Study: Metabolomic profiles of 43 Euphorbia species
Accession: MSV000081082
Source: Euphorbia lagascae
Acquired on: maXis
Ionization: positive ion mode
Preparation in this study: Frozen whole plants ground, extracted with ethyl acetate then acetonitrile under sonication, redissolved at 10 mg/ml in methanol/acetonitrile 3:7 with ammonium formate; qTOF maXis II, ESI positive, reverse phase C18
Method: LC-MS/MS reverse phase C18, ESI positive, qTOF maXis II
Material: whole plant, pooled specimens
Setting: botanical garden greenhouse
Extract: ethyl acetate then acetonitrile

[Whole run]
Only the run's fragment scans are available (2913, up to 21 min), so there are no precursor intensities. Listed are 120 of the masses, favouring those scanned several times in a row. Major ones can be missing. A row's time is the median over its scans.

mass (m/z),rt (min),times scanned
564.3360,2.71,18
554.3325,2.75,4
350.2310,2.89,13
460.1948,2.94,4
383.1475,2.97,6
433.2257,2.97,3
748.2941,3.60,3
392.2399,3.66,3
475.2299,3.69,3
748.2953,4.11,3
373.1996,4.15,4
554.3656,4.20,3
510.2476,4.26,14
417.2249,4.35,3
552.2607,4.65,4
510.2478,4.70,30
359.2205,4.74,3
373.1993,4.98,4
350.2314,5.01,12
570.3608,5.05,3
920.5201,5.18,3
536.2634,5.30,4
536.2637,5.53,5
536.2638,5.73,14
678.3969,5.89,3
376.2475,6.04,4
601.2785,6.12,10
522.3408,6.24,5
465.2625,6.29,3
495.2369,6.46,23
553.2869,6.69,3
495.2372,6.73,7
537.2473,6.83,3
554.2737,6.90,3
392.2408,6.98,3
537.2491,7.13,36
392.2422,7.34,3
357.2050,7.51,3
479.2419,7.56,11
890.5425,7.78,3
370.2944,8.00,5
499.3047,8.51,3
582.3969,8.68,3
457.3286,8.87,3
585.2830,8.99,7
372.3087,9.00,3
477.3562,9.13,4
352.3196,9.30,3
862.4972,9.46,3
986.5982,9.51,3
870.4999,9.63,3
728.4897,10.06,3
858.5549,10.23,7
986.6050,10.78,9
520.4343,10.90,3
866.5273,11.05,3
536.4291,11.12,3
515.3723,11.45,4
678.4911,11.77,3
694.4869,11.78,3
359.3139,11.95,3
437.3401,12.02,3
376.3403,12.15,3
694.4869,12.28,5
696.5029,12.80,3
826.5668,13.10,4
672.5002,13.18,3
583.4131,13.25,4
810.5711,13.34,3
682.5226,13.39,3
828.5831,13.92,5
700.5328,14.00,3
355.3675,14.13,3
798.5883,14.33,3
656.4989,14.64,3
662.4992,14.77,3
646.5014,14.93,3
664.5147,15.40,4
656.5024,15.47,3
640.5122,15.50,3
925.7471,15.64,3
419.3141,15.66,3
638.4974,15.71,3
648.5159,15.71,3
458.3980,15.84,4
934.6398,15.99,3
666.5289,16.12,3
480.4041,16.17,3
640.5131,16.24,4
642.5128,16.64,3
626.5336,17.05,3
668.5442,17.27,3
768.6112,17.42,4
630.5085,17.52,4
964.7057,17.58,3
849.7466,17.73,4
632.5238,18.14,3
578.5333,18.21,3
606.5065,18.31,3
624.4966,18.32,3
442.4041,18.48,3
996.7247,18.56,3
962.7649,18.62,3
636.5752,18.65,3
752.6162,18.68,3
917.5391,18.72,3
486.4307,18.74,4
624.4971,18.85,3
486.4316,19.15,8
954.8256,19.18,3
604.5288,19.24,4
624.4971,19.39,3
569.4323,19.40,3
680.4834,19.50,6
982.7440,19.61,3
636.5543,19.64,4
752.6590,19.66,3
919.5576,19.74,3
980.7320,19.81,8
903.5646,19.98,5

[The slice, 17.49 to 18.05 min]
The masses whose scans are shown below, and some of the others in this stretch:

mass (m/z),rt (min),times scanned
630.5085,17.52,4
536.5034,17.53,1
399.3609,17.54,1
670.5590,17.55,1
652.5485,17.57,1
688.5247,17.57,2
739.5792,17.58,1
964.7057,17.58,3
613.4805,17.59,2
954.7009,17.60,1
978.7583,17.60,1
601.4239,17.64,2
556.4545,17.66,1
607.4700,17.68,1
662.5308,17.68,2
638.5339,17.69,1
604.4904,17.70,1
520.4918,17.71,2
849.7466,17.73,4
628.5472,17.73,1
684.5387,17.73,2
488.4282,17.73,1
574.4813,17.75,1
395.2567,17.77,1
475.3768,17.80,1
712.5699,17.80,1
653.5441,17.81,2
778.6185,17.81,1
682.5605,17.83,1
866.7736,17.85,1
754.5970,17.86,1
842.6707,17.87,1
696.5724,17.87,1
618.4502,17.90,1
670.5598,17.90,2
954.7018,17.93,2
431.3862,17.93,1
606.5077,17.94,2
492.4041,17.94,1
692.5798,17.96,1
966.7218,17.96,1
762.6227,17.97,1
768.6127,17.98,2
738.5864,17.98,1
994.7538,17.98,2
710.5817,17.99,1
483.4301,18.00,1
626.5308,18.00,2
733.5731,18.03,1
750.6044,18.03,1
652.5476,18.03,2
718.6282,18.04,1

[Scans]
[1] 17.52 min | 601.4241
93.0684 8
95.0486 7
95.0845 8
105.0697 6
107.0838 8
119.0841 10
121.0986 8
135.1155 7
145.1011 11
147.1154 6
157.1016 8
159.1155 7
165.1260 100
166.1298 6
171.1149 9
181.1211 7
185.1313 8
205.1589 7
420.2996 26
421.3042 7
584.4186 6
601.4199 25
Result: Composition C40H57O4+; not identified further.
Peaks:
  m/z 93.0684 C7H9+
  m/z 95.0486 C6H7O+
  m/z 95.0845 C7H11+
  m/z 105.0697 C8H9+
  m/z 107.0838 C8H11+
  m/z 119.0841 C9H11+
  m/z 159.1155 C12H15+
  m/z 165.1260 C11H17O+
  m/z 171.1149 C13H15+
  m/z 181.1211 C11H17O2+
  m/z 185.1313 C14H17+
  m/z 420.2996 C29H40O2+•
  m/z 601.4199 C40H57O4+ (precursor)

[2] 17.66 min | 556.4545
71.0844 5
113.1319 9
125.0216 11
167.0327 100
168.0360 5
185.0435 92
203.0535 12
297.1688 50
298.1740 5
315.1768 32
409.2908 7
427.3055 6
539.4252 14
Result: Likely formula C32H58O6 ([M+NH4]+, ion C32H62NO6+). Class: Fatty Acyls.
Peaks:
  m/z 71.0844 C5H11+
  m/z 113.1319 C8H17+
  m/z 125.0216 C6H5O3+
  m/z 167.0327 C8H7O4+
  m/z 185.0435 C8H9O5+
  m/z 203.0535 C8H11O6+
  m/z 297.1688 C16H25O5+
  m/z 315.1768 C16H27O6+
  m/z 539.4252 C32H59O6+ loss of NH3

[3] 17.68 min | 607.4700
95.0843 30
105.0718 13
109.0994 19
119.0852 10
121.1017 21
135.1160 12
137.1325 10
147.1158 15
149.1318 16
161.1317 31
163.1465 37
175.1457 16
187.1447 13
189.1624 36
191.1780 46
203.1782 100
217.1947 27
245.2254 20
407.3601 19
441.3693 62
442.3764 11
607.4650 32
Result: Composition C40H63O4+; not identified further. Class: Prenol lipids.
Peaks:
  m/z 95.0843 C7H11+
  m/z 109.0994 C8H13+
  m/z 119.0852 C9H11+
  m/z 163.1465 C12H19+
  m/z 189.1624 C14H21+
  m/z 191.1780 C14H23+
  m/z 203.1782 C15H23+
  m/z 245.2254 C18H29+
  m/z 441.3693 C30H49O2+
  m/z 442.3764 C30H50O2+•
  m/z 607.4650 C40H63O4+ (precursor)

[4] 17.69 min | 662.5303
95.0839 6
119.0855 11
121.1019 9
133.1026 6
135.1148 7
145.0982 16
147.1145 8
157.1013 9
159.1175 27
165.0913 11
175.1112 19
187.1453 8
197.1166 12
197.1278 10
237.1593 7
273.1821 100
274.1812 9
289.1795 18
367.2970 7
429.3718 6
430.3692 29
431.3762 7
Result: Low-mass fragments fit 119.0855 C9H11+, 95.0839 C7H11+.

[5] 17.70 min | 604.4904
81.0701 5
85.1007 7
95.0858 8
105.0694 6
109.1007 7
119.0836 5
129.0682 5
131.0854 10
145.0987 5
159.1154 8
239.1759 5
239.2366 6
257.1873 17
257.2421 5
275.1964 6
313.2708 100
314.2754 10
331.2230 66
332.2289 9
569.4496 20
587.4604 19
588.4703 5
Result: DG 16:0_18:5, C37H62O5, [M+NH4]+; diacylglycerol by its class-specific fragments. Chain lengths come from the fragments; sn-positions and double-bond positions are open.
Peaks:
  m/z 81.0701 C6H9+
  m/z 85.1007 C6H13+
  m/z 105.0694 C8H9+
  m/z 109.1007 C8H13+
  m/z 129.0682 C10H9+
  m/z 131.0854 C10H11+
  m/z 159.1154 C12H15+
  m/z 257.1873 C18H25O+
  m/z 313.2708 C19H37O3+
  m/z 331.2230 C21H31O3+
  m/z 569.4496 C37H61O4+ loss of H2O + NH3
  m/z 587.4604 C37H63O5+ loss of NH3

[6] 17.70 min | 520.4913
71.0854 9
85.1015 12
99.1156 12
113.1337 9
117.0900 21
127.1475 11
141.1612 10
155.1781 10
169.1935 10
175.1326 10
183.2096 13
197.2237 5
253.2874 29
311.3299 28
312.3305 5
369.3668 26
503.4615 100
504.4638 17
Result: Likely formula C30H62O5 ([M+NH4]+, ion C30H66NO5+).
Peaks:
  m/z 71.0854 C5H11+
  m/z 99.1156 C7H15+
  m/z 117.0900 C6H13O2+
  m/z 127.1475 C9H19+
  m/z 155.1781 C11H23+
  m/z 169.1935 C12H25+
  m/z 183.2096 C13H27+
  m/z 197.2237 C14H29+
  m/z 253.2874 C18H37+
  m/z 503.4615 C30H63O5+ loss of NH3
Possible structures for C30H62O5 [M+NH4]+ (probability):
  CCCCCCCCCCCCCCCCCCOCC(C)OCC(C)OCC(C)OCC(C)O (0.13)
  2-[2-[2-(2-octadecoxypropoxy)propoxy]propoxy]propan-1-ol, CCCCCCCCCCCCCCCCCCOC(C)COC(C)COC(C)COC(C)CO (0.04)
  none of these (0.83)

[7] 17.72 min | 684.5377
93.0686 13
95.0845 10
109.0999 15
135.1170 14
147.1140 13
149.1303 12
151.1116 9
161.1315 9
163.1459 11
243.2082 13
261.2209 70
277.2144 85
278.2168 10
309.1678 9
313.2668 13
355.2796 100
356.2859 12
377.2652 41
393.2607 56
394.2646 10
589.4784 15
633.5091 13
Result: Best ion formula, uncertain: C39H74NO8+.
Peaks:
  m/z 93.0686 C7H9+
  m/z 95.0845 C7H11+
  m/z 109.0999 C8H13+
  m/z 163.1459 C12H19+
  m/z 243.2082 C18H27+
  m/z 277.2144 C18H29O2+
  m/z 309.1678 C17H25O5+
  m/z 355.2796 C21H39O4+
  m/z 589.4784 C37H65O5+

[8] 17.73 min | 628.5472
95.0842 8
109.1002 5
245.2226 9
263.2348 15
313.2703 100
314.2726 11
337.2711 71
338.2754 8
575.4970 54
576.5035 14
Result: Best ion formula, uncertain: C37H74NO6+.
Peaks:
  m/z 95.0842 C7H11+
  m/z 109.1002 C8H13+
  m/z 263.2348 C18H31O+
  m/z 313.2703 C19H37O3+
  m/z 337.2711 C21H37O3+
  m/z 575.4970 C37H67O4+ loss of 2 H2O + NH3
  m/z 576.5035 C37H68O4+•

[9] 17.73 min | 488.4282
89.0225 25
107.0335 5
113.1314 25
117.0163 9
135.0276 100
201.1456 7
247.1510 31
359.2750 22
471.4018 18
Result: Likely formula C28H54O5 ([M+NH4]+, ion C28H58NO5+).
Peaks:
  m/z 89.0225 C3H5O3+
  m/z 107.0335 C3H7O4+
  m/z 113.1314 C8H17+
  m/z 135.0276 C4H7O5+
  m/z 247.1510 C12H23O5+
  m/z 359.2750 C20H39O5+
  m/z 471.4018 C28H55O5+ loss of NH3

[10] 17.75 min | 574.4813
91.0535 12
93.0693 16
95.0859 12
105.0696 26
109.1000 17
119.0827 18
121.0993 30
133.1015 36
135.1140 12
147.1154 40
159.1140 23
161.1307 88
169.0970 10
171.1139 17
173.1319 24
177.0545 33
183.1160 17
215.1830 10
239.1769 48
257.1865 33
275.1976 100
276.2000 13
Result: Likely formula C36H60O4 ([M+NH4]+, ion C36H64NO4+).
Peaks:
  m/z 91.0535 C7H7+
  m/z 93.0693 C7H9+
  m/z 105.0696 C8H9+
  m/z 109.1000 C8H13+
  m/z 173.1319 C13H17+
  m/z 183.1160 C14H15+
  m/z 239.1769 C18H23+
  m/z 257.1865 C18H25O+
  m/z 275.1976 C18H27O2+

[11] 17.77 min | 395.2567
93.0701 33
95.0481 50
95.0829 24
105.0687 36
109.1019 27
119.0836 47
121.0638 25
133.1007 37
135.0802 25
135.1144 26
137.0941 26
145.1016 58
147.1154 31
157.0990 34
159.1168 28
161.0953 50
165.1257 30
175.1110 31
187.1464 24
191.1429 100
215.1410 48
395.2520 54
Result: Low-mass fragments fit 135.0802 C9H11O+, 105.0687 C8H9+, 93.0701 C7H9+. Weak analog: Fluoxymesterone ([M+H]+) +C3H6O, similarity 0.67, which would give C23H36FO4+.

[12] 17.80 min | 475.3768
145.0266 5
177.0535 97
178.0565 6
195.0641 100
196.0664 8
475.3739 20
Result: Tentatively icosyl (E)-3-(4-hydroxy-3-methoxyphenyl)prop-2-enoate, CCCCCCCCCCCCCCCCCCCCOC(=O)C=Cc1ccc(O)c(OC)c1 or a related isomer (C30H50O4, [M+H]+). Class: Cinnamic acids and derivatives.
Peaks:
  m/z 145.0266 C9H5O2+
  m/z 177.0535 C10H9O3+
  m/z 195.0641 C10H11O4+
  m/z 475.3739 C30H51O4+ (precursor)

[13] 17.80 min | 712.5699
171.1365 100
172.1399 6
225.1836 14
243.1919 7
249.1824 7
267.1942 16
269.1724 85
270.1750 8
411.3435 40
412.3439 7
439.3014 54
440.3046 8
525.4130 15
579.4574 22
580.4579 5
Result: Likely formula C41H74O8 ([M+NH4]+, ion C41H78NO8+).
Peaks:
  m/z 171.1365 C10H19O2+
  m/z 225.1836 C14H25O2+
  m/z 249.1824 C16H25O2+
  m/z 267.1942 C16H27O3+
  m/z 269.1724 C15H25O4+
  m/z 411.3435 C25H47O4+
  m/z 439.3014 C25H43O6+
  m/z 525.4130 C31H57O6+
  m/z 579.4574 C35H63O6+

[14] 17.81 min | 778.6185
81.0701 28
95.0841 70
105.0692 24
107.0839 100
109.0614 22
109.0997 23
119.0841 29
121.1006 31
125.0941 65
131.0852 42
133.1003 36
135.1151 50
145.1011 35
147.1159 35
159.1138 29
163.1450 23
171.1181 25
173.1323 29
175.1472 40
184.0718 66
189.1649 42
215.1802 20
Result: Low-mass fragments fit 131.0852 C10H11+, 119.0841 C9H11+, 109.0997 C8H13+, 107.0839 C8H11+, 105.0692 C8H9+, 95.0841 C7H11+, 81.0701 C6H9+.

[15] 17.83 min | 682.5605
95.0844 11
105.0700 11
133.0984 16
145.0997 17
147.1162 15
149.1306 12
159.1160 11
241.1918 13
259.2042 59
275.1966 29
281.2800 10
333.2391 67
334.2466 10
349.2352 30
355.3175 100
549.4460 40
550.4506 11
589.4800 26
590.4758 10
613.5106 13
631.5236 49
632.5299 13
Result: Low-mass fragments fit 159.1160 C12H15+, 145.0997 C11H13+, 95.0844 C7H11+.

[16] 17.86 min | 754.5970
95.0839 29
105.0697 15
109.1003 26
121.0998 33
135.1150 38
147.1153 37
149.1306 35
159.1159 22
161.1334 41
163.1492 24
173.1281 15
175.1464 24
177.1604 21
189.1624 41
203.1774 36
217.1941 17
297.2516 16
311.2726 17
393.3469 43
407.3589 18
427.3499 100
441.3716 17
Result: Low-mass fragments fit 159.1159 C12H15+, 109.1003 C8H13+, 105.0697 C8H9+, 95.0839 C7H11+.

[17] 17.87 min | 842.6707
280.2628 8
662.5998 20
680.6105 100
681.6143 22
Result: Composition C48H92NO10+; not identified further.
Peaks:
  m/z 280.2628 C18H34NO+
  m/z 662.5998 C42H80NO4+
  m/z 680.6105 C42H82NO5+

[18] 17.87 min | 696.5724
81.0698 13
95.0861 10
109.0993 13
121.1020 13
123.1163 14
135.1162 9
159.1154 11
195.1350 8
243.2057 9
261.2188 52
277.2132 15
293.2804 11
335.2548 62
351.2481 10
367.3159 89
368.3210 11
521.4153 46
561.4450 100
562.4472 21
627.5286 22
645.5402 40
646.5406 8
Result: Low-mass fragments fit 159.1154 C12H15+, 123.1163 C9H15+, 81.0698 C6H9+.

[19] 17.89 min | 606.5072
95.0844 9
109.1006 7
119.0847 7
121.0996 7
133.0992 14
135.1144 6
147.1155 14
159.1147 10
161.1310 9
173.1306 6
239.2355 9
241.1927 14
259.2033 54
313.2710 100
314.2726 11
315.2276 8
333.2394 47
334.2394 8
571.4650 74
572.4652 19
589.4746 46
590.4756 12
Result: [M+NH4]+ of DG 16:0_18:4, C37H64O5 (rule-based lipid annotation). Double-bond positions are not determined.
Peaks:
  m/z 95.0844 C7H11+
  m/z 109.1006 C8H13+
  m/z 119.0847 C9H11+
  m/z 159.1147 C12H15+
  m/z 173.1306 C13H17+
  m/z 239.2355 C16H31O+
  m/z 241.1927 C18H25+
  m/z 259.2033 C18H27O+
  m/z 313.2710 C19H37O3+
  m/z 315.2276 C21H31O2+
  m/z 333.2394 C21H33O3+
  m/z 571.4650 C37H63O4+ loss of H2O + NH3
  m/z 572.4652 C36H62NO4+

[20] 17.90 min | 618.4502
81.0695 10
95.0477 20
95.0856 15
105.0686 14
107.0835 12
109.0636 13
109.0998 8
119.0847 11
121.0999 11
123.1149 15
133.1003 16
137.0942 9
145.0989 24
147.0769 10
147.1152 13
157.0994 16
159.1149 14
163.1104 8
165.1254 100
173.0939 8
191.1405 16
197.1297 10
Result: Likely formula C40H56O4 ([M+NH4]+, ion C40H60NO4+).
Peaks:
  m/z 81.0695 C6H9+
  m/z 95.0477 C6H7O+
  m/z 95.0856 C7H11+
  m/z 105.0686 C8H9+
  m/z 109.0636 C7H9O+
  m/z 109.0998 C8H13+
  m/z 119.0847 C9H11+
  m/z 137.0942 C9H13O+
  m/z 157.0994 C12H13+
  m/z 159.1149 C12H15+
  m/z 163.1104 C11H15O+
  m/z 165.1254 C11H17O+
  m/z 173.0939 C12H13O+
  m/z 191.1405 C13H19O+

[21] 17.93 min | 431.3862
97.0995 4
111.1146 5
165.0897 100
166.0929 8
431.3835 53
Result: [M+H]+ of C29H50O2: alpha-Tocopherol, Cc1c(C)c2c(c(C)c1O)CCC(C)(CCCC(C)CCCC(C)CCCC(C)C)O2, or an isomer much like it. Class: Prenol lipids.
Peaks:
  m/z 97.0995 C7H13+
  m/z 165.0897 C10H13O2+
  m/z 431.3835 C29H51O2+ (precursor)
Possible structures for C29H50O2 [M+H]+ (probability):
  alpha-Tocopherol, Cc1c(C)c2c(c(C)c1O)CCC(C)(CCCC(C)CCCC(C)CCCC(C)C)O2 (0.13)
  none of these (0.87)

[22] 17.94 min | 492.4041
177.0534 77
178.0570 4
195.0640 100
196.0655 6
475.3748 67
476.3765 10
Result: Tentatively icosyl (E)-3-(4-hydroxy-3-methoxyphenyl)prop-2-enoate, CCCCCCCCCCCCCCCCCCCCOC(=O)C=Cc1ccc(O)c(OC)c1 or a related isomer (C30H50O4, [M+NH4]+). Class: Cinnamic acids and derivatives.
Peaks:
  m/z 177.0534 C10H9O3+
  m/z 195.0640 C10H11O4+
  m/z 475.3748 C30H51O4+ loss of NH3

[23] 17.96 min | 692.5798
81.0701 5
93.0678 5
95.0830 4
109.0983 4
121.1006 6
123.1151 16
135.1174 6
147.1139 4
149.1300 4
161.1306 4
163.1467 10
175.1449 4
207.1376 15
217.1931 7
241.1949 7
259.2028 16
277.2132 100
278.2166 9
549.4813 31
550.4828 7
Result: Best ion formula, uncertain: C42H78NO6+.
Peaks:
  m/z 81.0701 C6H9+
  m/z 123.1151 C9H15+
  m/z 163.1467 C12H19+
  m/z 217.1931 C16H25+
  m/z 259.2028 C18H27O+
  m/z 277.2132 C18H29O2+
  m/z 549.4813 C35H65O4+

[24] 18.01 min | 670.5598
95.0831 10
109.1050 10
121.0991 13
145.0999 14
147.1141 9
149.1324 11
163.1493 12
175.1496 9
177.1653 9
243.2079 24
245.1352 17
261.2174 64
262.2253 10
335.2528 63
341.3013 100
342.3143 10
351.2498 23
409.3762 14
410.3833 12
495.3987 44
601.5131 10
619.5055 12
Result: Best ion formula, uncertain: C39H76NO7+.
Peaks:
  m/z 145.0999 C11H13+
  m/z 243.2079 C18H27+
  m/z 245.1352 C12H21O5+
  m/z 341.3013 C21H41O3+
  m/z 342.3143 C24H40N+
  m/z 351.2498 C21H35O4+
  m/z 495.3987 C30H55O5+

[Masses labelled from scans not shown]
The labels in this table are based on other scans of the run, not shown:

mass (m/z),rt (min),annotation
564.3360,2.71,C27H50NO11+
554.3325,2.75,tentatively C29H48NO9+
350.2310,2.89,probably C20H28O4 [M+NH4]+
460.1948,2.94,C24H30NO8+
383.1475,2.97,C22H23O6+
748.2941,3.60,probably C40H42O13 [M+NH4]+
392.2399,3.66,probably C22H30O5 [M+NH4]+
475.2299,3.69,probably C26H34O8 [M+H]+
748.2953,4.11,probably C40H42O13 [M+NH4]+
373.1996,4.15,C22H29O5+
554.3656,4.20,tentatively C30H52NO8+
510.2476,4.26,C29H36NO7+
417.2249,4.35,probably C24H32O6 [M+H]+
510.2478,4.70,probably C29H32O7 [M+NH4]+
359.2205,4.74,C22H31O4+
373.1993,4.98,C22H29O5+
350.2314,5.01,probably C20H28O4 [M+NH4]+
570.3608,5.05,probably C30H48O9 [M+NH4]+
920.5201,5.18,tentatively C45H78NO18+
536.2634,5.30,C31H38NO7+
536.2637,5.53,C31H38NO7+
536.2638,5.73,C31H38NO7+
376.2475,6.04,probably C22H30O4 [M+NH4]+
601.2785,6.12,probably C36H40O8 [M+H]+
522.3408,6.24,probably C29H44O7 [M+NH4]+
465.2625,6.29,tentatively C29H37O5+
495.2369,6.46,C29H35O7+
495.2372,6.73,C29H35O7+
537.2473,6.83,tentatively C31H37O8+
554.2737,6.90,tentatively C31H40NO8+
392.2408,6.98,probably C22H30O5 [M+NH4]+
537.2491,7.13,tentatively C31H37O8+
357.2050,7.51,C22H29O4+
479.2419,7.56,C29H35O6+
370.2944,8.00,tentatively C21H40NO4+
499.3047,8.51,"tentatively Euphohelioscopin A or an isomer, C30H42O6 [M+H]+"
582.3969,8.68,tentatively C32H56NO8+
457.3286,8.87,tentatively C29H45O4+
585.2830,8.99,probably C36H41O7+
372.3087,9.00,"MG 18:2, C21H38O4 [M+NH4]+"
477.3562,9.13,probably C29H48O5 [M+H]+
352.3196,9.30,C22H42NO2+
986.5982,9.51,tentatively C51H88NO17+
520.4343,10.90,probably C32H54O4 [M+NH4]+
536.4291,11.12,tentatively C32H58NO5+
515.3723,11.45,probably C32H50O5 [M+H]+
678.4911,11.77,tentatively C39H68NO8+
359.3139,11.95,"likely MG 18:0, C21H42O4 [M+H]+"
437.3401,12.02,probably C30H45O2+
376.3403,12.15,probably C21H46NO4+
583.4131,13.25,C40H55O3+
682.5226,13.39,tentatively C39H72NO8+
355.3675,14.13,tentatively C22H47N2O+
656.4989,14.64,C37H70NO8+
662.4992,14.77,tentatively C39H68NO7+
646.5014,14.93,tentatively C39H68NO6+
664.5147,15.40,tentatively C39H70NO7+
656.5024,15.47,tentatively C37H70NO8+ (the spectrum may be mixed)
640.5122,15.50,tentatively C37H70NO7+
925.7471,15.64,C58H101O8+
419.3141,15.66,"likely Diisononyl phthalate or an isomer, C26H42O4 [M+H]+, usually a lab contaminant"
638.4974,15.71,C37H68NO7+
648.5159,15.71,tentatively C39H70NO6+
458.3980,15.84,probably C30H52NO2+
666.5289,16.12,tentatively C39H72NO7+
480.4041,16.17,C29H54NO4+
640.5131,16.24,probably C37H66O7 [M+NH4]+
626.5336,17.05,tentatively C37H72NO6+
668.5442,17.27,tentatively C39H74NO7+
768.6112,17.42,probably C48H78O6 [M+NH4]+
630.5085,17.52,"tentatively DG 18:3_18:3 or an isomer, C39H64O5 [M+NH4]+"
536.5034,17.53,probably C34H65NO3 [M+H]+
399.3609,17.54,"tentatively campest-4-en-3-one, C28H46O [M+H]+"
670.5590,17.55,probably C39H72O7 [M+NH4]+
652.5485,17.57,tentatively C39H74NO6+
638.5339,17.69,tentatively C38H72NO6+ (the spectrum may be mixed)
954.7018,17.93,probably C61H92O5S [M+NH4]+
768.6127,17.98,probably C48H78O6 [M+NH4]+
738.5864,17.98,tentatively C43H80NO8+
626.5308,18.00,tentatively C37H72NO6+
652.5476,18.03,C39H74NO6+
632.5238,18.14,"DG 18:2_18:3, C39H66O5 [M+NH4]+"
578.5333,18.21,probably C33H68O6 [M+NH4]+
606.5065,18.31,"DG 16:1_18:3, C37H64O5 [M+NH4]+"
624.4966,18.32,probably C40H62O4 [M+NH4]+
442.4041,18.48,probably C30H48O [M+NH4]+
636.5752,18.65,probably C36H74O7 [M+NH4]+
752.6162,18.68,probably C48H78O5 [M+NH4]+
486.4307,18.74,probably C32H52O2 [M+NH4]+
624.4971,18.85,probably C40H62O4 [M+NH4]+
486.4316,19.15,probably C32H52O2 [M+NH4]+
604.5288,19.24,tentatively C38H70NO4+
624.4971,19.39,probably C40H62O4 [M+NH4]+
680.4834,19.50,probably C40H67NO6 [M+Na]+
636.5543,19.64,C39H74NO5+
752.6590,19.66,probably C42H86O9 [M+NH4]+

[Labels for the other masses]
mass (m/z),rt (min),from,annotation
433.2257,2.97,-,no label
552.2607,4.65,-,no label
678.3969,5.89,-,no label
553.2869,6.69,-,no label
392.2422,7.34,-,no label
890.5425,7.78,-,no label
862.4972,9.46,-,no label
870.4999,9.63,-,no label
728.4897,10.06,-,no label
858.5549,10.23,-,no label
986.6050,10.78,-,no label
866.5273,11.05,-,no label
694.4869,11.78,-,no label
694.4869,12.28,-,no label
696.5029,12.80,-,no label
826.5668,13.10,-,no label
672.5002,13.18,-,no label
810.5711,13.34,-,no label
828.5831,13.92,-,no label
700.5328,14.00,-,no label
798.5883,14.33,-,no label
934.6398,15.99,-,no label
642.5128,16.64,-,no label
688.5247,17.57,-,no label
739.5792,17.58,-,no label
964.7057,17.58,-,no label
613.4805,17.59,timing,probably [M+H]+ of the molecule that gives 630.5085 (tentatively DG 18:3_18:3 or an isomer)
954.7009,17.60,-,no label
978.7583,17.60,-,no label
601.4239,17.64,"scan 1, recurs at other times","C40H57O4+ (perhaps background, or a peak's tail)"
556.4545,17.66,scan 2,probably C32H58O6 [M+NH4]+
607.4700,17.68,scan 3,C40H63O4+
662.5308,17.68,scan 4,no label
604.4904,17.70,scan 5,"DG 16:0_18:5, C37H62O5 [M+NH4]+"
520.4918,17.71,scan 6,probably C30H62O5 [M+NH4]+
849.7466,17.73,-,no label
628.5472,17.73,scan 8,tentatively C37H74NO6+
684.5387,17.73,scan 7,tentatively C39H74NO8+
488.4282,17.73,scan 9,probably C28H54O5 [M+NH4]+
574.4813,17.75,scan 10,probably C36H60O4 [M+NH4]+
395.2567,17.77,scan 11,no label
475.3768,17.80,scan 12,"tentatively icosyl (E)-3-(4-hydroxy-3-methoxyphenyl)prop-2-enoate or an isomer, C30H50O4 [M+H]+"
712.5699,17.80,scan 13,probably C41H74O8 [M+NH4]+
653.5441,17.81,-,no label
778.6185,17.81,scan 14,no label
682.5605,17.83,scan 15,no label
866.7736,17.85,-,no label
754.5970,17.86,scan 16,no label
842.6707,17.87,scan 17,C48H92NO10+
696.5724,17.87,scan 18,no label
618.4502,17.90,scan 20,probably C40H56O4 [M+NH4]+
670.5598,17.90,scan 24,tentatively C39H76NO7+
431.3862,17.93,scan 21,"alpha-Tocopherol or an isomer, C29H50O2 [M+H]+"
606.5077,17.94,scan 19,"DG 16:0_18:4, C37H64O5 [M+NH4]+"
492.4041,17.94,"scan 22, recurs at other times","tentatively icosyl (E)-3-(4-hydroxy-3-methoxyphenyl)prop-2-enoate or an isomer, C30H50O4 [M+NH4]+ (perhaps background, or a peak's tail)"
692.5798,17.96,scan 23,tentatively C42H78NO6+
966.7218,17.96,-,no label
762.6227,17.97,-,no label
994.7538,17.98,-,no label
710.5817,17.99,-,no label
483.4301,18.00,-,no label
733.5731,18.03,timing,probably [M+H-H2O]+ of the molecule that gives 768.6127 (C48H78O6)
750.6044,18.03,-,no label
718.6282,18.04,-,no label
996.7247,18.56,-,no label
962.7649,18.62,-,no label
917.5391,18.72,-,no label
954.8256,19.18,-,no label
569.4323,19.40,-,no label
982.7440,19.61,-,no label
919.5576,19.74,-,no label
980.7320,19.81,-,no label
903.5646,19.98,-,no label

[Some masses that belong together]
- At 17.52 min, 2 masses probably come from one molecule, tentatively DG 18:3_18:3 or an isomer (C39H64O5): 630.5085 [M+NH4]+ and 613.4805 [M+H]+.
- At 17.98 min, 2 masses probably come from one molecule, C48H78O6: 768.6127 [M+NH4]+ and 733.5731 [M+H-H2O]+.